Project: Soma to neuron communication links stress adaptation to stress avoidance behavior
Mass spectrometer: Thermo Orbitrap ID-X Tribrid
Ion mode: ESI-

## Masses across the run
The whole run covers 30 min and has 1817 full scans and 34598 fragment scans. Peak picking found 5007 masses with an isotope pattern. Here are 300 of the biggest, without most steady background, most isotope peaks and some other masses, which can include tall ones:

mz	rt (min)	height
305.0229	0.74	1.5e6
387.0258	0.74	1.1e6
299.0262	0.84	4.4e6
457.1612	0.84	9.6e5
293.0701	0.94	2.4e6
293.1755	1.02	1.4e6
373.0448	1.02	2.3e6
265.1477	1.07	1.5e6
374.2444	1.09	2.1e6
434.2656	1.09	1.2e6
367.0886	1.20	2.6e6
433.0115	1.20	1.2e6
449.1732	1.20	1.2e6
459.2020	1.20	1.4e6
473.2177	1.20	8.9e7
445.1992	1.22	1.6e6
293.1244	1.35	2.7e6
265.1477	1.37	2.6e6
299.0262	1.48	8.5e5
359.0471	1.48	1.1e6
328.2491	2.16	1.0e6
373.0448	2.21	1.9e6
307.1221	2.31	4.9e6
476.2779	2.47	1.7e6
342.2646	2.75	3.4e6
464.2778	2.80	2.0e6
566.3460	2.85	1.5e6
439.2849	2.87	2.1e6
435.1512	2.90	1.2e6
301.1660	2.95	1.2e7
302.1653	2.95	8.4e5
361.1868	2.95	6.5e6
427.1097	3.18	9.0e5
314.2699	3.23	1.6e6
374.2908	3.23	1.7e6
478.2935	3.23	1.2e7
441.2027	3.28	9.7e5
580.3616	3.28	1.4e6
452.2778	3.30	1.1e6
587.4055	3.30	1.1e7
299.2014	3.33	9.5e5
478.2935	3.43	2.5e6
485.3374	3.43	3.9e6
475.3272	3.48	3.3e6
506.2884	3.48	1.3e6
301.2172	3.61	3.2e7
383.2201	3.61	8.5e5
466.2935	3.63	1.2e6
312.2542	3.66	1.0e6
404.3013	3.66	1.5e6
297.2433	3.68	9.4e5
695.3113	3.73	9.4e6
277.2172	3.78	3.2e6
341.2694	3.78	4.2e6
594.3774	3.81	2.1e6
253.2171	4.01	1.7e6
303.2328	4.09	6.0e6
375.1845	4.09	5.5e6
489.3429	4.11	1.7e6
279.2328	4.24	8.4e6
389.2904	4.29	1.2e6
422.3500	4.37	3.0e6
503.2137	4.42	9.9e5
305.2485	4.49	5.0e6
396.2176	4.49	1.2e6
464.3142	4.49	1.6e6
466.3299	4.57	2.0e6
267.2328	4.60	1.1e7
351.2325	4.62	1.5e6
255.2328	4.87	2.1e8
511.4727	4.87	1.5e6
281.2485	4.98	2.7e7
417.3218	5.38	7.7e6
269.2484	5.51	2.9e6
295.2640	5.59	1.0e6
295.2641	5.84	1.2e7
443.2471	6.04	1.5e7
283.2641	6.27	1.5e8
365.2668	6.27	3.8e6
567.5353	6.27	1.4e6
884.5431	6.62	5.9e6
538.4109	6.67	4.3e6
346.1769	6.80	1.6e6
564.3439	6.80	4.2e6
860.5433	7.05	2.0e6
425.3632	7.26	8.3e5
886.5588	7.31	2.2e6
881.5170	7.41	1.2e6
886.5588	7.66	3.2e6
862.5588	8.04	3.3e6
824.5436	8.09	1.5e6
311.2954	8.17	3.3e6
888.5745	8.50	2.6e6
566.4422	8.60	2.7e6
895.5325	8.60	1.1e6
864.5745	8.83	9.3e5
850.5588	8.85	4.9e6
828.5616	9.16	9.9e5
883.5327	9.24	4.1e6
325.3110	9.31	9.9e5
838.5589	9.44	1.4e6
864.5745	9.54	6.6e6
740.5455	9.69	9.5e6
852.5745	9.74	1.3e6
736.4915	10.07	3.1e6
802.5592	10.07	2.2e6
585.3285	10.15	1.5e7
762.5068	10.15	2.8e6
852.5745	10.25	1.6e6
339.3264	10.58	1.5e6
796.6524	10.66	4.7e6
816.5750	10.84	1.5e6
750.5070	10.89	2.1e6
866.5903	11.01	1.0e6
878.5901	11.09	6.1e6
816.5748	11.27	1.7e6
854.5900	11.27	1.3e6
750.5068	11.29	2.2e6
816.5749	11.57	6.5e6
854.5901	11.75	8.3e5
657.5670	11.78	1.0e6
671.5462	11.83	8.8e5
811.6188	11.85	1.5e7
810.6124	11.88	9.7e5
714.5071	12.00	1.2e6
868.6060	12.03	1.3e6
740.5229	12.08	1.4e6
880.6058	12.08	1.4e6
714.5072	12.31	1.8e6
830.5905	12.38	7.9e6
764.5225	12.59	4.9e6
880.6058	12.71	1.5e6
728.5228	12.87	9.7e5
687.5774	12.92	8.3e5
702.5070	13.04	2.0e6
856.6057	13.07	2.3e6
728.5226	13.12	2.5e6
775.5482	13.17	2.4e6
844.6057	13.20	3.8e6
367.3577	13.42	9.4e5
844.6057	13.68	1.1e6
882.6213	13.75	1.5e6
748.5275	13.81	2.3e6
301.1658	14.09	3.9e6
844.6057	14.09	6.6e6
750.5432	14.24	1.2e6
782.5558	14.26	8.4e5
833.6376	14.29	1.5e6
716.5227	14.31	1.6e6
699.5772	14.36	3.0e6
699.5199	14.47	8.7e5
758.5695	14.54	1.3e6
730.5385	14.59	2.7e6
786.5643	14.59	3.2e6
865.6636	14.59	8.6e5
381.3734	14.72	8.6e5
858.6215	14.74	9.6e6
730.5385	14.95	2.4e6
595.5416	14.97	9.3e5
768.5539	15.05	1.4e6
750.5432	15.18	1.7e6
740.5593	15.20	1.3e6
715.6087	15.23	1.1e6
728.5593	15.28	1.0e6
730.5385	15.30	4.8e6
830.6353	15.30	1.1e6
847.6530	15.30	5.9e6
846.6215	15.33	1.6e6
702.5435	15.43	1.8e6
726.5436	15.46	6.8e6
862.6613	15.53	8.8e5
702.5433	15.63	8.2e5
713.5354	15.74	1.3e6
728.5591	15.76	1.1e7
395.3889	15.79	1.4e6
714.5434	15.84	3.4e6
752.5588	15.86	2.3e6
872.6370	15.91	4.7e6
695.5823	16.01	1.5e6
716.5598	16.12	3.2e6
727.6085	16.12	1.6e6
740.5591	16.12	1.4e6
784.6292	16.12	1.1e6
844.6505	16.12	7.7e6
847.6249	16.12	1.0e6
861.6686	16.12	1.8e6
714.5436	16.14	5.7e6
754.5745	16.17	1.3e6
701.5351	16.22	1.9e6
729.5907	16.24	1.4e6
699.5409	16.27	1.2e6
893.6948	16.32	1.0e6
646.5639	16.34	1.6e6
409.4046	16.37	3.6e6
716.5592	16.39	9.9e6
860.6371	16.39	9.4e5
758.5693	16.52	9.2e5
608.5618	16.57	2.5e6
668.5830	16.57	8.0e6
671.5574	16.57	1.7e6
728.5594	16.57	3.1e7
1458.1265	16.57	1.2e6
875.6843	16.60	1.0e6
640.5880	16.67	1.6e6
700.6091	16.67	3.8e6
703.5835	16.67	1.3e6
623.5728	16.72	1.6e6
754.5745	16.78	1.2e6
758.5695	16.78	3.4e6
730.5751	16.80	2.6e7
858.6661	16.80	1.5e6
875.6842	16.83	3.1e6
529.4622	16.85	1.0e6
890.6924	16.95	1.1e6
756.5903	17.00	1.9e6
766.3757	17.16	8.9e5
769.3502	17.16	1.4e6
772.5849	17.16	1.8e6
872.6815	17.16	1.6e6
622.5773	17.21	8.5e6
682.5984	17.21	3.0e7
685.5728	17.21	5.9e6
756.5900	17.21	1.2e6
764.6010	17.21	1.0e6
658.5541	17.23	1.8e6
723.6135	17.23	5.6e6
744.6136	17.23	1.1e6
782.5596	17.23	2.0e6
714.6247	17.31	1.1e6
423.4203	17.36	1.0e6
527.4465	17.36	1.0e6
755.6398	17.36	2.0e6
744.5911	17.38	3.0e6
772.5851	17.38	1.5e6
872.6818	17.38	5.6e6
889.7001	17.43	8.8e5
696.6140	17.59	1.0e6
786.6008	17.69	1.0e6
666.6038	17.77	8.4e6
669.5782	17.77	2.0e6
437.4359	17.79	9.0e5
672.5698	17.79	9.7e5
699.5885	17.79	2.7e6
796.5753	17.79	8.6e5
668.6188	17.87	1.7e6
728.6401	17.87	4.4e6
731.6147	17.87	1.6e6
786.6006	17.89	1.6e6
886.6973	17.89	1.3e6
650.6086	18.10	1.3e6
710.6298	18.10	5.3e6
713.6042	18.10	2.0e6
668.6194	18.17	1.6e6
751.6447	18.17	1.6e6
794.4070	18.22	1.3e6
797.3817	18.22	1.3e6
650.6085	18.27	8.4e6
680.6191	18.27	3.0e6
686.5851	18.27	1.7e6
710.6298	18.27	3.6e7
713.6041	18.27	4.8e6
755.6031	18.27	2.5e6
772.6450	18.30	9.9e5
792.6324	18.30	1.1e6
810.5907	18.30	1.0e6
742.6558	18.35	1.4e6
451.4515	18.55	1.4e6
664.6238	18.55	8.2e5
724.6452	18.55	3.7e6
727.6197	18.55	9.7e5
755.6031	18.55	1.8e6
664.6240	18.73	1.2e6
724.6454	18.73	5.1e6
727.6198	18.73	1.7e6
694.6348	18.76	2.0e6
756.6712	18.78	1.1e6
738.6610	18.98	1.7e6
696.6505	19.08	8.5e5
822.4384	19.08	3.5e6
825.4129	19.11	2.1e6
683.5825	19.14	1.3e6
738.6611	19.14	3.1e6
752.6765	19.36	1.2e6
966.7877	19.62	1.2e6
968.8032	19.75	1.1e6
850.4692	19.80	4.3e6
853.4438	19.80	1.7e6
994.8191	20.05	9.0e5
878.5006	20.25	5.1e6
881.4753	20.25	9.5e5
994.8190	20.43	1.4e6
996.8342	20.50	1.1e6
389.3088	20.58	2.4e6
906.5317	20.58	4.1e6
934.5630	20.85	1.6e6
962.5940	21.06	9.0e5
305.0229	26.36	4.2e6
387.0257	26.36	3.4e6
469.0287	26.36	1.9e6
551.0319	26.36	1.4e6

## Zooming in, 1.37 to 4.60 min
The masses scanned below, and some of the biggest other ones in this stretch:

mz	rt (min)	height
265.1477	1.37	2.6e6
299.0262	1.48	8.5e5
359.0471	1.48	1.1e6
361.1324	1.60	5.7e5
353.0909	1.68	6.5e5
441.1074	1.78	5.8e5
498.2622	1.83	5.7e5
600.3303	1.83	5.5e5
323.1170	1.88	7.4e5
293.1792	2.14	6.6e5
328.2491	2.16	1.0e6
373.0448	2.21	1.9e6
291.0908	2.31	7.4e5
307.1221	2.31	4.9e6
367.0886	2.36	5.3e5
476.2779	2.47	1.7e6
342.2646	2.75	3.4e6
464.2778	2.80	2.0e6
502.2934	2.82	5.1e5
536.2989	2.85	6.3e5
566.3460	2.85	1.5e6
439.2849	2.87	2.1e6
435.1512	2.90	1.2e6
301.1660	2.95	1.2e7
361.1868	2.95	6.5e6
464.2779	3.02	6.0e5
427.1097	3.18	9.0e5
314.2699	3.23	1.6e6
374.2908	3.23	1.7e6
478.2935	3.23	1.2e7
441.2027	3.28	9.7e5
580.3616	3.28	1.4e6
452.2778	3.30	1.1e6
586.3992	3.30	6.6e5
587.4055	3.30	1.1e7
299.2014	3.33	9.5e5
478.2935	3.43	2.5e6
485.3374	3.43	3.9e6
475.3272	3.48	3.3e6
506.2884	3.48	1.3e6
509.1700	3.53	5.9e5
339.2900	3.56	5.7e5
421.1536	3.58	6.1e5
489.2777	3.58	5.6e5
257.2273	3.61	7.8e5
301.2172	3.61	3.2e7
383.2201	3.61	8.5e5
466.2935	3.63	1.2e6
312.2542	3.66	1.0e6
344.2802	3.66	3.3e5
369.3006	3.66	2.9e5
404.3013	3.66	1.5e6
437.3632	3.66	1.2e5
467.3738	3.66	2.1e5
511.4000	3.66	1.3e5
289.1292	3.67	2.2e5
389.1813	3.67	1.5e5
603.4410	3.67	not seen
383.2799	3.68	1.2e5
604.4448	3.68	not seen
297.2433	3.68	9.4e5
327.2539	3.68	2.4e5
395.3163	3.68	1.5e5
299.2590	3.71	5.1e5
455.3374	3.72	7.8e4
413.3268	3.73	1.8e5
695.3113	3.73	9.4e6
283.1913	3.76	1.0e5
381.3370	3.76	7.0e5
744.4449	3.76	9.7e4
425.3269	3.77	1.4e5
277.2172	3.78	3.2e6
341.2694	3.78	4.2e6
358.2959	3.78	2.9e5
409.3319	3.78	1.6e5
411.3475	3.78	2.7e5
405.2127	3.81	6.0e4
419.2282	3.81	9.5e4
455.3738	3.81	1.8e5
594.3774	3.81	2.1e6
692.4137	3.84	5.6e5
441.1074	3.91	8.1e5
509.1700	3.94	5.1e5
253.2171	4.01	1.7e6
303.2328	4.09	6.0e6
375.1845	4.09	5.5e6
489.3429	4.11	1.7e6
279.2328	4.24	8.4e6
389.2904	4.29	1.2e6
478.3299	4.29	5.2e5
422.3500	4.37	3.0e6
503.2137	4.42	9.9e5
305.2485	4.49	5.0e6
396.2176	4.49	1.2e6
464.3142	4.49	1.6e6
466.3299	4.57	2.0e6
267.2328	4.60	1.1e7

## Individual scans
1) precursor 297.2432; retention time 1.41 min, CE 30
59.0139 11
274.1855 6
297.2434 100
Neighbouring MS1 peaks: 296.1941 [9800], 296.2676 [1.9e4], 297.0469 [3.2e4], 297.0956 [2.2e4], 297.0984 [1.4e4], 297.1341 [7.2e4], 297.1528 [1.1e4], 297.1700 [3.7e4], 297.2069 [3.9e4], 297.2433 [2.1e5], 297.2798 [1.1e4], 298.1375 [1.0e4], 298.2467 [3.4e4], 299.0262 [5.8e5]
Likely formula C18H34O3 ([M-H]-, ion C18H33O3-). A better scan would help confirm this. The spectrum may be mixed.
Assigned peaks: 59.0139: C2H3O2-; 297.2434: C18H33O3- (precursor)

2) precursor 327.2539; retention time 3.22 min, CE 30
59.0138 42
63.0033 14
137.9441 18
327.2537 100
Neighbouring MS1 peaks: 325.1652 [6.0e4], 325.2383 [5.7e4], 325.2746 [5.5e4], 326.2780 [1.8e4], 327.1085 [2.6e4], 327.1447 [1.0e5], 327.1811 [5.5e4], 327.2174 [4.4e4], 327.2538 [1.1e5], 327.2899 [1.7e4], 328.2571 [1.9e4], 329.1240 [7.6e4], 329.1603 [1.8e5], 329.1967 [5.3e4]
Tentative composition C19H35O4-. The spectrum may be mixed.
Assigned peaks: 59.0138: C2H3O2-; 327.2537: C19H35O4- (precursor)

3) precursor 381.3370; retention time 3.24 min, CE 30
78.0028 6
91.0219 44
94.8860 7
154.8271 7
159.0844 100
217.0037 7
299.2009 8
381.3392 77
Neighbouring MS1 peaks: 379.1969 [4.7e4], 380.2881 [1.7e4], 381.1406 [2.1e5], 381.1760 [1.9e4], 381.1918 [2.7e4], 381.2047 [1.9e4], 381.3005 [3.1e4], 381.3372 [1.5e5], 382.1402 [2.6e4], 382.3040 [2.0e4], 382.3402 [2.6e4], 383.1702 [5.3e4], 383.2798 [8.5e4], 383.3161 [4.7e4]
Tentative composition C24H45O3-. A better scan would help confirm this. Much of the strong signal is not assigned to this ion. The spectrum may be mixed.

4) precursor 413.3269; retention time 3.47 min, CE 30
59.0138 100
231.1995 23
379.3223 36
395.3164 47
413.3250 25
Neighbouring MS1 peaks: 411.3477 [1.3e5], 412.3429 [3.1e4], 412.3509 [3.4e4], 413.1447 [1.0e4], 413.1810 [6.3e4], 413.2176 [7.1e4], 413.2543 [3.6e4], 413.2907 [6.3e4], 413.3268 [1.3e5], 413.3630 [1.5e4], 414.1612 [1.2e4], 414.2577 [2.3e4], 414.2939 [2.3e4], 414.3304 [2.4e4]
Ion formula C24H45O5-; adduct and structure open.
Assigned peaks: 59.0138: C2H3O2-; 395.3164: C24H43O4- (loss of H2O); 413.3250: C24H45O5- (precursor)

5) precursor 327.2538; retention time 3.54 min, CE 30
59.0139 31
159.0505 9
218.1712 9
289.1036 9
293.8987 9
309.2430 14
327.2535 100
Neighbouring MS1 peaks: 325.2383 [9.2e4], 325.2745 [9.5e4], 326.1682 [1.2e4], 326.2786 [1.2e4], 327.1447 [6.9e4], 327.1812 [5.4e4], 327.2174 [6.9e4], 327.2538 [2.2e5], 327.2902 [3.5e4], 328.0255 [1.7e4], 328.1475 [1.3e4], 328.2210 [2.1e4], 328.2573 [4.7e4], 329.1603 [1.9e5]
Ion formula C19H35O4-; adduct and structure open.
Assigned peaks: 59.0139: C2H3O2-; 309.2430: C19H33O3- (loss of H2O); 327.2535: C19H35O4- (precursor)

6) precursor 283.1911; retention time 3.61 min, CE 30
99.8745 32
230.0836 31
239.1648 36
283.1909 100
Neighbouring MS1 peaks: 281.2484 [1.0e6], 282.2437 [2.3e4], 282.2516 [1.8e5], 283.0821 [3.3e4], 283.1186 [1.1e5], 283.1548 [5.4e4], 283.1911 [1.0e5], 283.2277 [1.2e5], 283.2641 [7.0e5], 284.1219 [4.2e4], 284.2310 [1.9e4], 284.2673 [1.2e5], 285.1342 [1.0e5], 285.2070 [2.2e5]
Ion formula C16H27O4-; adduct and structure open. The spectrum may be mixed.

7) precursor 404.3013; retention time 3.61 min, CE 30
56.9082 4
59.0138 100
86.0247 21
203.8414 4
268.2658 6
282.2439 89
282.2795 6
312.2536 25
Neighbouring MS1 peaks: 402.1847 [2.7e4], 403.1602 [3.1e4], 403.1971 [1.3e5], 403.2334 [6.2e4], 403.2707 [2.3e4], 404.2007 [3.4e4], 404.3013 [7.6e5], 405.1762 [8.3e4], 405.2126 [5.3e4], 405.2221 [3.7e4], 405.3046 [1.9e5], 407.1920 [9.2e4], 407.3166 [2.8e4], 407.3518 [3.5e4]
Ion formula C21H42NO6-; adduct and structure open. Another ion of the same compound would help confirm this.
Assigned peaks: 59.0138: C2H3O2-; 86.0247: C3H4NO2-; 282.2439: C17H32NO2-; 282.2795: C18H36NO-; 312.2536: C18H34NO3- (loss of C3H8O3)

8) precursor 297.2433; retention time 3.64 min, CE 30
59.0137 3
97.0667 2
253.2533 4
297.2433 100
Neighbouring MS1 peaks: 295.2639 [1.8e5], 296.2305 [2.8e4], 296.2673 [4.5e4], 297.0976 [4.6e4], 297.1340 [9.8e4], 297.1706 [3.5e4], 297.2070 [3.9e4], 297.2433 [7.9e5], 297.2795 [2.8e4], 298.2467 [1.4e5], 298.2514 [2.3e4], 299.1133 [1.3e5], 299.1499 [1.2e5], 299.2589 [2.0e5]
Ion formula C18H33O3-; adduct and structure open.
Assigned peaks: 59.0137: C2H3O2-; 97.0667: C6H9O-; 253.2533: C17H33O- (loss of CO2); 297.2433: C18H33O3- (precursor)
Candidates for C18H34O3 [M-H]-, with the chance of each: 3-pentadecyloxirane-2-carboxylic acid, CCCCCCCCCCCCCCCC1OC1C(=O)O, p=0.18; something else, p=0.82

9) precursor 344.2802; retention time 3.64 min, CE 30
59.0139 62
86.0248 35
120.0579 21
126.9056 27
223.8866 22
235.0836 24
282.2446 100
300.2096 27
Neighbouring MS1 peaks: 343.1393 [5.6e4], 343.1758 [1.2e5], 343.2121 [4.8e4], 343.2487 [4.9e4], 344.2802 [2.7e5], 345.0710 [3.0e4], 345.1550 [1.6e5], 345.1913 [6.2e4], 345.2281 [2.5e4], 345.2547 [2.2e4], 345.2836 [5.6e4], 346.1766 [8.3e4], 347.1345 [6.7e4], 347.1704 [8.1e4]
Ion formula C19H38NO4-; adduct and structure open.
Assigned peaks: 59.0139: C2H3O2-; 86.0248: C3H4NO2-; 120.0579: C8H8O-•; 282.2446: C17H32NO2- (loss of C2H6O2)

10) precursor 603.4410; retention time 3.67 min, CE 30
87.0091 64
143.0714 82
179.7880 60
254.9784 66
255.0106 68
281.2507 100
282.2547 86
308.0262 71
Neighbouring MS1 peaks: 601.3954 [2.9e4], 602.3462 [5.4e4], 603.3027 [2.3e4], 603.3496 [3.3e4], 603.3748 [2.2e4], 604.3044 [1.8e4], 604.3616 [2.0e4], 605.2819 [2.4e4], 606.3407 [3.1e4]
Tentative composition C40H59O4-. A better scan would help confirm this.

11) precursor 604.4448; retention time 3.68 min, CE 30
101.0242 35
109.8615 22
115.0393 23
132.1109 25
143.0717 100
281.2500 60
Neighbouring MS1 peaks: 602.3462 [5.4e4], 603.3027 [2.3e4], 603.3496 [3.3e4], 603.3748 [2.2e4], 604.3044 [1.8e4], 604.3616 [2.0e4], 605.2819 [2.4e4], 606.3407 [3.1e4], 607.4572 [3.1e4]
Tentative composition C40H59O4-. The selected precursor is its M+1 isotope peak.

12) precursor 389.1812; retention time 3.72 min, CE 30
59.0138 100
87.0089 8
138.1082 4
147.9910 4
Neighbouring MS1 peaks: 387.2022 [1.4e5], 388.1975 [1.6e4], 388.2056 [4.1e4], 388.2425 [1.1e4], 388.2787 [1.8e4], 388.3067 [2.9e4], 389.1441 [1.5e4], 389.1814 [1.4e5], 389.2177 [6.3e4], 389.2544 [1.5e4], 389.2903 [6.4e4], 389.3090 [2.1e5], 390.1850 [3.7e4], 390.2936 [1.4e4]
Ion formula C18H29O9-; adduct and structure open.
Assigned peaks: 59.0138: C2H3O2-; 87.0089: C3H3O3-

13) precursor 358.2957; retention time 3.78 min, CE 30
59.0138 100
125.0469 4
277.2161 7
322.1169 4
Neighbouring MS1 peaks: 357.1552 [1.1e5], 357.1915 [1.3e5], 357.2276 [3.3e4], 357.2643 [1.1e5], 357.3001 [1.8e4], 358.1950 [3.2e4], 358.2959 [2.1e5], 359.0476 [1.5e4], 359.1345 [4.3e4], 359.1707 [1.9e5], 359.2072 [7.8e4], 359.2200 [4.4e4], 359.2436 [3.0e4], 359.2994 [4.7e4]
Ion formula C20H40NO4-; adduct and structure open.
Assigned peaks: 59.0138: C2H3O2-

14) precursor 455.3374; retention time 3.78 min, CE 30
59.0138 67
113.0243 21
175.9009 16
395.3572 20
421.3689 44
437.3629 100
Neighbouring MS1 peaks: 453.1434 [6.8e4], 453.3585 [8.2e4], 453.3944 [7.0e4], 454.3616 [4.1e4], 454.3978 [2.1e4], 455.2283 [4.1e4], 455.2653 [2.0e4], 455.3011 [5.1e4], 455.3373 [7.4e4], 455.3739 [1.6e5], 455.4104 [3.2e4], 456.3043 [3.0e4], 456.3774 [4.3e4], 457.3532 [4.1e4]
Tentative composition C26H47O6-. Another ion of the same compound would help confirm this. Much of the strong signal is not assigned to this ion. The spectrum may be mixed.

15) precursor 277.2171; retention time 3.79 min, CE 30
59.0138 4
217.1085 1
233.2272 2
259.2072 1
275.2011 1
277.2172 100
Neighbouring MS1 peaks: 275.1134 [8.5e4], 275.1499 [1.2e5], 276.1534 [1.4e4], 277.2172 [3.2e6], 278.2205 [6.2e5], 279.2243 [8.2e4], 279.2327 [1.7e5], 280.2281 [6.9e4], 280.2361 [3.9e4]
Ion formula C18H29O2-; adduct and structure open.
Assigned peaks: 59.0138: C2H3O2-; 233.2272: C17H29- (loss of CO2); 259.2072: C18H27O- (loss of H2O); 277.2172: C18H29O2- (precursor)

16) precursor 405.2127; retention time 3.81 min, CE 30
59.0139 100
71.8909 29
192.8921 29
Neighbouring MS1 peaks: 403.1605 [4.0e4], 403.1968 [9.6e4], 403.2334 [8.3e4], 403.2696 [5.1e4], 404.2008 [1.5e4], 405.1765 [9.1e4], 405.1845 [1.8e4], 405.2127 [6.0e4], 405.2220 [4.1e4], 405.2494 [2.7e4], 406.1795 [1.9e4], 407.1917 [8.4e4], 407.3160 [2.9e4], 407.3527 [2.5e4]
Ion formula C19H33O9-; adduct and structure open. Another ion of the same compound would help confirm this.
Assigned peaks: 59.0139: C2H3O2-

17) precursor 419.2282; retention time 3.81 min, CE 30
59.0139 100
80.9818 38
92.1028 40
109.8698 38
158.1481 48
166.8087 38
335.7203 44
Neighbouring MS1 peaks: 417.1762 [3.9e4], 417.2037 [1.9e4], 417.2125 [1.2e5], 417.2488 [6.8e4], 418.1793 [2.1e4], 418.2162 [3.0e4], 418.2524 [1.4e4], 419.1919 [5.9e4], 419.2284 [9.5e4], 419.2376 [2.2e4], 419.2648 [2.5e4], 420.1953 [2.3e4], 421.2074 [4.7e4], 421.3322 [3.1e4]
Ion formula C20H35O9-; adduct and structure open. A better scan would help confirm this. Much of the strong signal is not assigned to this ion. The spectrum may be mixed.

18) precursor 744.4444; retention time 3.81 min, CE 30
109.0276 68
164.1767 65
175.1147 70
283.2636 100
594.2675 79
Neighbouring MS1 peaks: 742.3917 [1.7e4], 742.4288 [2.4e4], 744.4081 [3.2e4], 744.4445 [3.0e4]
Tentative composition C38H67NO11P-. A better scan would help confirm this. The spectrum may be mixed.

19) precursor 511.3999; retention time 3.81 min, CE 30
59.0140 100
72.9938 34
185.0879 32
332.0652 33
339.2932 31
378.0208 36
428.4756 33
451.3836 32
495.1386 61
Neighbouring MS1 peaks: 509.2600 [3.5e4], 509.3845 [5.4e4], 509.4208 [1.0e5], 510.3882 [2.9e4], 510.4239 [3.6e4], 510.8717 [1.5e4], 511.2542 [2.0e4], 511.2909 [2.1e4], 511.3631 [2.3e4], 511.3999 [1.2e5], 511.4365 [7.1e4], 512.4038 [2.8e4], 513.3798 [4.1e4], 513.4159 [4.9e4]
Tentative composition C30H55O6-. A better scan would help confirm this. The spectrum may be mixed.

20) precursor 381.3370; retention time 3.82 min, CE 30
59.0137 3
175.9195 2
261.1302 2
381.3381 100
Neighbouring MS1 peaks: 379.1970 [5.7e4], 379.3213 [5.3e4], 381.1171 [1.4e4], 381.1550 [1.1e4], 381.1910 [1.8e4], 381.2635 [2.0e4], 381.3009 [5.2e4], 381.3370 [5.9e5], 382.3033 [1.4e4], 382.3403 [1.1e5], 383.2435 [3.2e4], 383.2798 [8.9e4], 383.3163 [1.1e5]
Ion formula C24H45O3-; adduct and structure open. A better scan would help confirm this.

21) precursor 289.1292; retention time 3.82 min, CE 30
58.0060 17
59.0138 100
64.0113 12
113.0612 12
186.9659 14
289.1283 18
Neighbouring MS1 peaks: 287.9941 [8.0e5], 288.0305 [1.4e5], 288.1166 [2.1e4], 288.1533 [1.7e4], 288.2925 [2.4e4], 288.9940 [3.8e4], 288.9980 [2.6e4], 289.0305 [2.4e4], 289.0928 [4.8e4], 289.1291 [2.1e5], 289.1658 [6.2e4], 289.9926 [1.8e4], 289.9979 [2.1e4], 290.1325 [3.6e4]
Ion formula C13H21O7-; adduct and structure open. A better scan would help confirm this.
Assigned peaks: 59.0138: C2H3O2-; 113.0612: C6H9O2-; 289.1283: C13H21O7- (precursor)

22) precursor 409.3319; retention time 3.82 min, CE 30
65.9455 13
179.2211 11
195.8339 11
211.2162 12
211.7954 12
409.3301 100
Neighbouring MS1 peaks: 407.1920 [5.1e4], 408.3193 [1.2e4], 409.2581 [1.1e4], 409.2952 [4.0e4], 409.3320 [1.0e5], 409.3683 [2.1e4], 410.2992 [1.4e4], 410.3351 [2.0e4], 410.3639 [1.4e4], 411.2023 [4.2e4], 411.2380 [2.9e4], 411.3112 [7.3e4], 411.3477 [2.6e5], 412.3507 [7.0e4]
Tentative composition C25H45O4-. A better scan would help confirm this.

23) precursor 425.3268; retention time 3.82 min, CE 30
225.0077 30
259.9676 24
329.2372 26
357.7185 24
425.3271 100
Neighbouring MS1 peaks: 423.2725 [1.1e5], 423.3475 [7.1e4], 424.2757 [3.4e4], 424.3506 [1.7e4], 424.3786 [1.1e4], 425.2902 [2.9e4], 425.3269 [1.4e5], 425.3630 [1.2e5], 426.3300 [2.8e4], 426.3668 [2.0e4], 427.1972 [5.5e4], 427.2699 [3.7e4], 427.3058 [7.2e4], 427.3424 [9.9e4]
Tentative composition C25H45O5-. A better scan would help confirm this. The spectrum may be mixed.

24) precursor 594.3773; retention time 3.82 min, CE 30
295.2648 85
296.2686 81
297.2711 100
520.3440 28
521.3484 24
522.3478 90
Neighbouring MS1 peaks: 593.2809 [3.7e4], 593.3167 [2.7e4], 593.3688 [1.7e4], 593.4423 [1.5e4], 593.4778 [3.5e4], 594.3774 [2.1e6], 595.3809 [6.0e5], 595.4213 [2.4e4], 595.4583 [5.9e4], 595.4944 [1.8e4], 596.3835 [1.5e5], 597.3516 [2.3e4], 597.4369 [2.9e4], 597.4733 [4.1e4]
A weak lead: LPC 19:1, C27H54NO7P, [M+CH3COO]-. A better scan would help confirm this.
Assigned peaks: 295.2648: C19H35O2-

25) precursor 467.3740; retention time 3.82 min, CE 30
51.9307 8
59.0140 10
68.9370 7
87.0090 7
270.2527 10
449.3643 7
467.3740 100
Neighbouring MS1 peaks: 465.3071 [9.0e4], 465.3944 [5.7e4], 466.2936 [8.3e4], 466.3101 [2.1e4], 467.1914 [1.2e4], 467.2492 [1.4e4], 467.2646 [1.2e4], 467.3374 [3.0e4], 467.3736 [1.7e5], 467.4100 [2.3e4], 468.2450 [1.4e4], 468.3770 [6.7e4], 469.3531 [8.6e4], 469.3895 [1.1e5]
Tentative composition C28H51O5-. A better scan would help confirm this.

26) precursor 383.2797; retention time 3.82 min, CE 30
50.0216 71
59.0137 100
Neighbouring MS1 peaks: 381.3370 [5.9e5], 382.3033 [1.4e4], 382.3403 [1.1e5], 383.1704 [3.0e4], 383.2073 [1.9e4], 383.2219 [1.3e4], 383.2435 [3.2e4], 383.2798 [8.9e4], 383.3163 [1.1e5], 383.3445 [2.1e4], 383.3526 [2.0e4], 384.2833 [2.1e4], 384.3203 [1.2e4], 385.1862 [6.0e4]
Tentative composition C22H39O5-. A better scan would help confirm this. The spectrum may be mixed.
Assigned peaks: 59.0137: C2H3O2-

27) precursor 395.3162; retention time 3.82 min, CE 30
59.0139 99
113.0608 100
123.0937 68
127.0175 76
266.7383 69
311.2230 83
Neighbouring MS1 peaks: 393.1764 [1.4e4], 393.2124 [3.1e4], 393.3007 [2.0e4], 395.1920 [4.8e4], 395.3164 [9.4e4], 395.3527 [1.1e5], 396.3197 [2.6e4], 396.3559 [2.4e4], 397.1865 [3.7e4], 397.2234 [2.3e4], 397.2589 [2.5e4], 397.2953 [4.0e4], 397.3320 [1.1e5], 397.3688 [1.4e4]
Tentative composition C24H43O4-. The spectrum may be mixed.
Assigned peaks: 59.0139: C2H3O2-; 113.0608: C6H9O2-; 311.2230: C18H31O4- (loss of C6H12)

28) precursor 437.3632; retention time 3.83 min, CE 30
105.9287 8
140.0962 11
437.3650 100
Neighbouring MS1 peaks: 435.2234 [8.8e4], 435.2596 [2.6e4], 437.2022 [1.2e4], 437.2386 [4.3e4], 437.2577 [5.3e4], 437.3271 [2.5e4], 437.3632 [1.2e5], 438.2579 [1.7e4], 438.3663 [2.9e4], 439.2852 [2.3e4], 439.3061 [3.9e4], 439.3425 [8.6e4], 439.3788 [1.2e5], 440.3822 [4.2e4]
Tentative composition C27H49O4-. A better scan would help confirm this. The spectrum may be mixed.

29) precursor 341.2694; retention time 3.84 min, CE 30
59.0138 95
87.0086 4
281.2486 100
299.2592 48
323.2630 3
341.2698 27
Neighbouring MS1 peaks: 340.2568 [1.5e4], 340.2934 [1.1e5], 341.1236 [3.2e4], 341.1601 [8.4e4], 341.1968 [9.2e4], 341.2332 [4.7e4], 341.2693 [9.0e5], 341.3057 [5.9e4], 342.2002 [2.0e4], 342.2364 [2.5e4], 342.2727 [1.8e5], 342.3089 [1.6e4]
Ion formula C20H37O4-; adduct and structure open. Likely class: Fatty Acyls.
Assigned peaks: 59.0138: C2H3O2-; 87.0086: C3H3O3-; 281.2486: C18H33O2- (loss of C2H4O2); 299.2592: C18H35O3- (loss of C2H2O); 341.2698: C20H37O4- (precursor)

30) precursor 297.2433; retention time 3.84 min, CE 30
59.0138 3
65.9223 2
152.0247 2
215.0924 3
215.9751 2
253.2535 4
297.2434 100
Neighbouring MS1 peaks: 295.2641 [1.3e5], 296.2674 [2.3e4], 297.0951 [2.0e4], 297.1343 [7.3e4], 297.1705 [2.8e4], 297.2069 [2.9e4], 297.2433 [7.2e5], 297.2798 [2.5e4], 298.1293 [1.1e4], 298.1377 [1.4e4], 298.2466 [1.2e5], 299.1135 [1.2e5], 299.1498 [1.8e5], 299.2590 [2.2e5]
Ion formula C18H33O3-; adduct and structure open. A better scan would help confirm this.

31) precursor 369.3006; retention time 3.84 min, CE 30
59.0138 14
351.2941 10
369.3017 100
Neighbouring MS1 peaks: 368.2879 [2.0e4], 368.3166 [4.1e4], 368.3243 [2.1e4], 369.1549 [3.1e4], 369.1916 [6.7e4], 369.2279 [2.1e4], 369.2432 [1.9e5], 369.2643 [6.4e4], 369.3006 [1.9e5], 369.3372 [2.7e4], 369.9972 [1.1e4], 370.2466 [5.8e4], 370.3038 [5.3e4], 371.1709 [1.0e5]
Ion formula C22H41O4-; adduct and structure open.
Assigned peaks: 59.0138: C2H3O2-; 369.3017: C22H41O4- (precursor)
Candidates for C22H42O4 [M-H]-, with the chance of each: Docosanedioate, O=C(O)CCCCCCCCCCCCCCCCCCCCC(=O)O, p=0.18; something else, p=0.82

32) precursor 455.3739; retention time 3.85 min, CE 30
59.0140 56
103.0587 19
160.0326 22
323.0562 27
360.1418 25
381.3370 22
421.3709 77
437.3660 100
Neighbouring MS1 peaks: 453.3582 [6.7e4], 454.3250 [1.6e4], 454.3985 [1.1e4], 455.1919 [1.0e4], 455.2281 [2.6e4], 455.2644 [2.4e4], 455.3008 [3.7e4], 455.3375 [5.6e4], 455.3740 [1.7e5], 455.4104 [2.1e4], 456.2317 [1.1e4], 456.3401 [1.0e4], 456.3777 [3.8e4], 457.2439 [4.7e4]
Tentative composition C27H51O5-. A better scan would help confirm this. The spectrum may be mixed.

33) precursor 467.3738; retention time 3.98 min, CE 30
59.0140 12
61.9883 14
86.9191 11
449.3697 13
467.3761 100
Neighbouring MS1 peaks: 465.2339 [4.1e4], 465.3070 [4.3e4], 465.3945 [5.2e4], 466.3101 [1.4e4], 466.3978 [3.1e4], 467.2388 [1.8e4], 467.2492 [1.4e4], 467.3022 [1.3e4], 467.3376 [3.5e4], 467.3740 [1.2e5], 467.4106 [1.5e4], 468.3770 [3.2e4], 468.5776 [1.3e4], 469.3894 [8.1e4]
Tentative composition C28H51O5-. A better scan would help confirm this.

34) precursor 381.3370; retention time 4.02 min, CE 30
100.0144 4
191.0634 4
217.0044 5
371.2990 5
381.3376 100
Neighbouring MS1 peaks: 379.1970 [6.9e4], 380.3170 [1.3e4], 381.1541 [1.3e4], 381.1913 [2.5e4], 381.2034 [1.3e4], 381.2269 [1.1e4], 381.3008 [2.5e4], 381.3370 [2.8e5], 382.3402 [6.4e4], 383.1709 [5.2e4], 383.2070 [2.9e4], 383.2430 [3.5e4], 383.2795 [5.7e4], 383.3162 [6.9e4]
Ion formula C24H45O3-; adduct and structure open. A better scan would help confirm this.

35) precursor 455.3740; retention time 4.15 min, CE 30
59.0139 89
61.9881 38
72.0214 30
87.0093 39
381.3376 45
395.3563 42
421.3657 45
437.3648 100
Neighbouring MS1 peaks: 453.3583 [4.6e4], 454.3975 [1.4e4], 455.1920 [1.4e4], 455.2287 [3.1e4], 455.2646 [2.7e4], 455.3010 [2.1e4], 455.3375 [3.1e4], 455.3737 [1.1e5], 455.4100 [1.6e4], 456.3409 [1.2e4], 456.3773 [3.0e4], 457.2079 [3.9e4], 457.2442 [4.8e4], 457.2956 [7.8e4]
Ion formula C27H51O5-; adduct and structure open.
Assigned peaks: 59.0139: C2H3O2-; 87.0093: C3H3O3-; 381.3376: C24H45O3- (loss of C3H6O2); 437.3648: C27H49O4- (loss of H2O)

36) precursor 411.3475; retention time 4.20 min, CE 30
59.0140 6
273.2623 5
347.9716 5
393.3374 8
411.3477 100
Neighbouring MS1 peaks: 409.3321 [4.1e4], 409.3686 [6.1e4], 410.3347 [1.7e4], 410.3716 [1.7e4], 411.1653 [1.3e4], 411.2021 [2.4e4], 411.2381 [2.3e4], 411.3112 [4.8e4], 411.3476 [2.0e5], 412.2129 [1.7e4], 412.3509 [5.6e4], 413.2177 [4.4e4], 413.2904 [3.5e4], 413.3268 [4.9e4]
Ion formula C25H47O4-; adduct and structure open.
Assigned peaks: 59.0140: C2H3O2-; 393.3374: C25H45O3- (loss of H2O); 411.3477: C25H47O4- (precursor)

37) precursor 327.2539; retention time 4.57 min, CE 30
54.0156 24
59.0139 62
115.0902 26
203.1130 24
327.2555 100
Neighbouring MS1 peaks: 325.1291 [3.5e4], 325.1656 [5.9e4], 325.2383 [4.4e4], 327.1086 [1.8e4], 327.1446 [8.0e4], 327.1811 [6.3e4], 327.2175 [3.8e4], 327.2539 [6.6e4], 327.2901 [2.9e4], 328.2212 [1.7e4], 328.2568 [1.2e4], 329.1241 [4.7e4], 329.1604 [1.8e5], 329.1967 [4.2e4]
Tentative composition C19H35O4-. The spectrum may be mixed.

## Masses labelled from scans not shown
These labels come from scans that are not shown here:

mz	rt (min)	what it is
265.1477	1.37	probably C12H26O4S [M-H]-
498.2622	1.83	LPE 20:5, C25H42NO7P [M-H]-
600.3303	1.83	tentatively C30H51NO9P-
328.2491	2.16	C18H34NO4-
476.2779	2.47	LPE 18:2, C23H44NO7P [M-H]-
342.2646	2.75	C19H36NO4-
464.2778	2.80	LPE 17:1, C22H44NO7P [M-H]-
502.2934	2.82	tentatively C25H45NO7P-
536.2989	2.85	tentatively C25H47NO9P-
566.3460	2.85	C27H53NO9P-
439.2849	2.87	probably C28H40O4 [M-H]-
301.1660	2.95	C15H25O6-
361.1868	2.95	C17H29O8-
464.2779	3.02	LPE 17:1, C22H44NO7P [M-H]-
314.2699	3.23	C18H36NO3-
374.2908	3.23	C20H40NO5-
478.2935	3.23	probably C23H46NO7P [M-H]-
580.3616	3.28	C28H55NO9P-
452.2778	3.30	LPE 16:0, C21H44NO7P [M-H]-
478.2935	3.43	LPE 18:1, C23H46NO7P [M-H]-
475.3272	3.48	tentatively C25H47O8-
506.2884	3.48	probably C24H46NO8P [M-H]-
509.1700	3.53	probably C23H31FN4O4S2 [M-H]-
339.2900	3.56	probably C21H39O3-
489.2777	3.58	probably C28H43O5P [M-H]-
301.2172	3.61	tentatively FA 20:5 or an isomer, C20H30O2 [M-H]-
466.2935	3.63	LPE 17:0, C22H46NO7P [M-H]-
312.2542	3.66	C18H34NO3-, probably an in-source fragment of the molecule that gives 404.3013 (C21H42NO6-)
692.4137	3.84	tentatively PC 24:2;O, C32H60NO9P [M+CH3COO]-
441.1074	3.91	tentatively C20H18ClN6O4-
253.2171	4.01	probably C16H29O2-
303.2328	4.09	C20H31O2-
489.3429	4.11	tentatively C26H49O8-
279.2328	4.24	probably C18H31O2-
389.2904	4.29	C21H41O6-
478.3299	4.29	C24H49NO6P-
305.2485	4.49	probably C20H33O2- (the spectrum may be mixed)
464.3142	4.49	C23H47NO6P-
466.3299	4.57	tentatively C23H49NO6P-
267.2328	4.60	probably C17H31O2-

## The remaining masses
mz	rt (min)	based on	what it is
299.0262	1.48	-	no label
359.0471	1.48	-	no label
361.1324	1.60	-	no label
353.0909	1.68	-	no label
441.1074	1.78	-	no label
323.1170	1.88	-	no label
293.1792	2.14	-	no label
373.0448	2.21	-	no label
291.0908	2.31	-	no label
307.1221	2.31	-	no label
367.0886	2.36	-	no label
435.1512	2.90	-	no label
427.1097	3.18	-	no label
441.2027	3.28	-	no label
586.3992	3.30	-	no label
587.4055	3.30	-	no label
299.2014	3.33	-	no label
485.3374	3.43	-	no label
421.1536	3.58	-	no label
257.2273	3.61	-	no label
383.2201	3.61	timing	probably [M-H+CH3COONa]- of the molecule that gives 301.2172 (tentatively FA 20:5 or an isomer)
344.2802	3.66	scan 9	C19H38NO4-
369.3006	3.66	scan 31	C22H41O4-
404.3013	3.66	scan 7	probably C21H42NO6-
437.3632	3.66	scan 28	tentatively C27H49O4- (the spectrum may be mixed)
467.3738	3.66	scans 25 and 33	tentatively C28H51O5-
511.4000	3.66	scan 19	tentatively C30H55O6- (the spectrum may be mixed)
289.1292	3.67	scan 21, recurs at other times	probably C13H21O7- (perhaps background, or a peak's tail)
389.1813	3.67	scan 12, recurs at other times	C18H29O9- (perhaps background, or a peak's tail)
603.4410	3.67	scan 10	tentatively C40H59O4- (not in the survey scan, so doubtful)
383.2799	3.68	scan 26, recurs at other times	tentatively C22H39O5- (the spectrum may be mixed) (perhaps background, or a peak's tail)
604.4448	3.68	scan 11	perhaps an isotope peak of C40H59O4- (not in the survey scan, so doubtful)
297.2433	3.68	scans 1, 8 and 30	probably C18H34O3 [M-H]- (the spectrum may be mixed)
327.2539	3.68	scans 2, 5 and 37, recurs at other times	tentatively C19H35O4- (the spectrum may be mixed) (perhaps background, or a peak's tail)
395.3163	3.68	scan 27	tentatively C24H43O4- (the spectrum may be mixed)
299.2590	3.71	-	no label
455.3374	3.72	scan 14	tentatively C26H47O6- (the spectrum may be mixed)
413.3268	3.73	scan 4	C24H45O5-
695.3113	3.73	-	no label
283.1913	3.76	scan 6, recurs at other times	probably C16H27O4- (the spectrum may be mixed) (perhaps background, or a peak's tail)
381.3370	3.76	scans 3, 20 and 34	tentatively C24H45O3- (the spectrum may be mixed)
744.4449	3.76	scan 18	tentatively C38H67NO11P- (the spectrum may be mixed)
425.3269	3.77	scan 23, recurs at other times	tentatively C25H45O5- (the spectrum may be mixed) (perhaps background, or a peak's tail)
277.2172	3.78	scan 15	C18H29O2-
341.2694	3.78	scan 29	C20H37O4-
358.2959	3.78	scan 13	C20H40NO4-
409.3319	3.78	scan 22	tentatively C25H45O4-
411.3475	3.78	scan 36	C25H47O4-
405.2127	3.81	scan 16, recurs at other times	probably C19H33O9- (perhaps background, or a peak's tail)
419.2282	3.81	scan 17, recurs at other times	probably C20H35O9- (the spectrum may be mixed) (perhaps background, or a peak's tail)
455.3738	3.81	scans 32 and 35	tentatively C27H51O5- (the spectrum may be mixed)
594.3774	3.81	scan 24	tentatively LPC 19:1, C27H54NO7P [M+CH3COO]-
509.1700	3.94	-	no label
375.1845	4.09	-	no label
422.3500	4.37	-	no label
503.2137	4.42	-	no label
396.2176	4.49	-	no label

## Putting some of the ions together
- At 3.61 min, 2 masses probably come from one molecule, tentatively FA 20:5 or an isomer (C20H30O2): 301.2172 [M-H]- and 383.2201 [M-H+CH3COONa]-.